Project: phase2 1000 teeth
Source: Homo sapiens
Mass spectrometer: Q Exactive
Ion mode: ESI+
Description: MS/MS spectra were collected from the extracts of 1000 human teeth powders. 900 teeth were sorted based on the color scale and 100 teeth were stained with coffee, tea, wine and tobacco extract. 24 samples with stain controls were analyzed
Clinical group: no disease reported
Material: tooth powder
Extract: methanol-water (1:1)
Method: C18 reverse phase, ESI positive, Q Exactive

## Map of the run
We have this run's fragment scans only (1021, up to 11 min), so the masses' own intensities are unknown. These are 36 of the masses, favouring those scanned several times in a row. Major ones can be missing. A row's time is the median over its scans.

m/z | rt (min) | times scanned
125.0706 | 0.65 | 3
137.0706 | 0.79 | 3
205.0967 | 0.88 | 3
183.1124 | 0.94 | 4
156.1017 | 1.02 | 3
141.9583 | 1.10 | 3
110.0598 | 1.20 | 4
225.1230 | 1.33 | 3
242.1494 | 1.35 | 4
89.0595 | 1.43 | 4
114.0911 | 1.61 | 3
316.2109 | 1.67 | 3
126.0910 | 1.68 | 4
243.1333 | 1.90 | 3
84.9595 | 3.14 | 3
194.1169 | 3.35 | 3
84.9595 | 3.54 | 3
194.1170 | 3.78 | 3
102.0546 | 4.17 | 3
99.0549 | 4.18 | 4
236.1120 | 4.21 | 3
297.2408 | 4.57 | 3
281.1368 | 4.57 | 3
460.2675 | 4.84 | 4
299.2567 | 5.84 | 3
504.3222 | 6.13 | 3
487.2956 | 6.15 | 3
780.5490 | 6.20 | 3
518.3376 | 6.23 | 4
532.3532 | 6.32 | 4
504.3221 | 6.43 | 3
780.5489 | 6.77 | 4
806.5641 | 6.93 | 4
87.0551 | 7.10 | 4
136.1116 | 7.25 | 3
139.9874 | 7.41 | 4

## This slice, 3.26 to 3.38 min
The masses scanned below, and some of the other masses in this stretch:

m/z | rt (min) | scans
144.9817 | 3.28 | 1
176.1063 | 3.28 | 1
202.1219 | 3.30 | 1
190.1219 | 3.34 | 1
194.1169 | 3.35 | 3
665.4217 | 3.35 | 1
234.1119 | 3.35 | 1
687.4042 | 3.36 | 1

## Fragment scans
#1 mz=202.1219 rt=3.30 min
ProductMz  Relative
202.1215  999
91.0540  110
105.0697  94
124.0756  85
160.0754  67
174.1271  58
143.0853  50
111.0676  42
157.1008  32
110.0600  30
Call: The ion is C13H16NO+. (p = 0.98).
Peak assignments: 91.0540 = C7H7+ | 105.0697 = C8H9+ (C5H7NO lost) | 110.0600 = C6H8NO+ (C7H8 lost) | 124.0756 = C7H10NO+ (C6H6 lost) | 143.0853 = C11H11+ (C2H5NO lost) | 157.1008 = C12H13+ (CH3NO lost) | 160.0754 = C10H10NO+ (C3H6 lost) | 174.1271 = C12H16N+ (CO lost) | 202.1215 = precursor

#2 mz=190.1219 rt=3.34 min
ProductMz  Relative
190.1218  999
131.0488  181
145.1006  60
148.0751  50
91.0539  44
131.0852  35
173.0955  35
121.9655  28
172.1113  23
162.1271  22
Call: C12H16NO+; most likely C12H15NO as [M+H]+. No structure assigned. (p = 0.75).
Peak assignments: 91.0539 = C7H7+ (C5H9NO lost) | 131.0488 = C9H7O+ (C3H9N lost) | 131.0852 = C10H11+ (C2H5NO lost) | 145.1006 = C11H13+ (CH3NO lost) | 148.0751 = C9H10NO+ (C3H6 lost) | 162.1271 = C11H16N+ (CO lost) | 172.1113 = C12H14N+ (H2O lost) | 173.0955 = C12H13O+ (NH3 lost) | 190.1218 = precursor

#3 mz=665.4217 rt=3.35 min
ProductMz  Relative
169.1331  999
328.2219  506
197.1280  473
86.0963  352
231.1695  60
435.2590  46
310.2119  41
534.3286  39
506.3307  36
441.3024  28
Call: C33H57N6O8+; most likely C33H56N6O8 as [M+H]+. No structure assigned. (p = 0.98). Likely class: Polypeptides.
Peak assignments: 86.0963 = C5H12N+ | 169.1331 = C9H17N2O+ | 197.1280 = C10H17N2O2+ | 231.1695 = C11H23N2O3+ | 310.2119 = C16H28N3O3+ | 328.2219 = C16H30N3O4+ | 435.2590 = C22H35N4O5+

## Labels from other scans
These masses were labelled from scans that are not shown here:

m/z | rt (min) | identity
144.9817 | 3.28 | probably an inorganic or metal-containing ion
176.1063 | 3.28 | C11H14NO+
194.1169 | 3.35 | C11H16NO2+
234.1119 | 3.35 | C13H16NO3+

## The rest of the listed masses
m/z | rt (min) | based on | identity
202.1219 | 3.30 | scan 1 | C13H16NO+
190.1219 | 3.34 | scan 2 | probably C12H15NO [M+H]+
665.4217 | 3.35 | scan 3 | probably C33H56N6O8 [M+H]+
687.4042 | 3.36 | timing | probably [M+Na]+ of the molecule that gives 665.4217 (C33H56N6O8)

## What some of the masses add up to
- At 3.35 min, 2 masses probably come from one molecule, C33H56N6O8: 665.4217 [M+H]+ and 687.4042 [M+Na]+.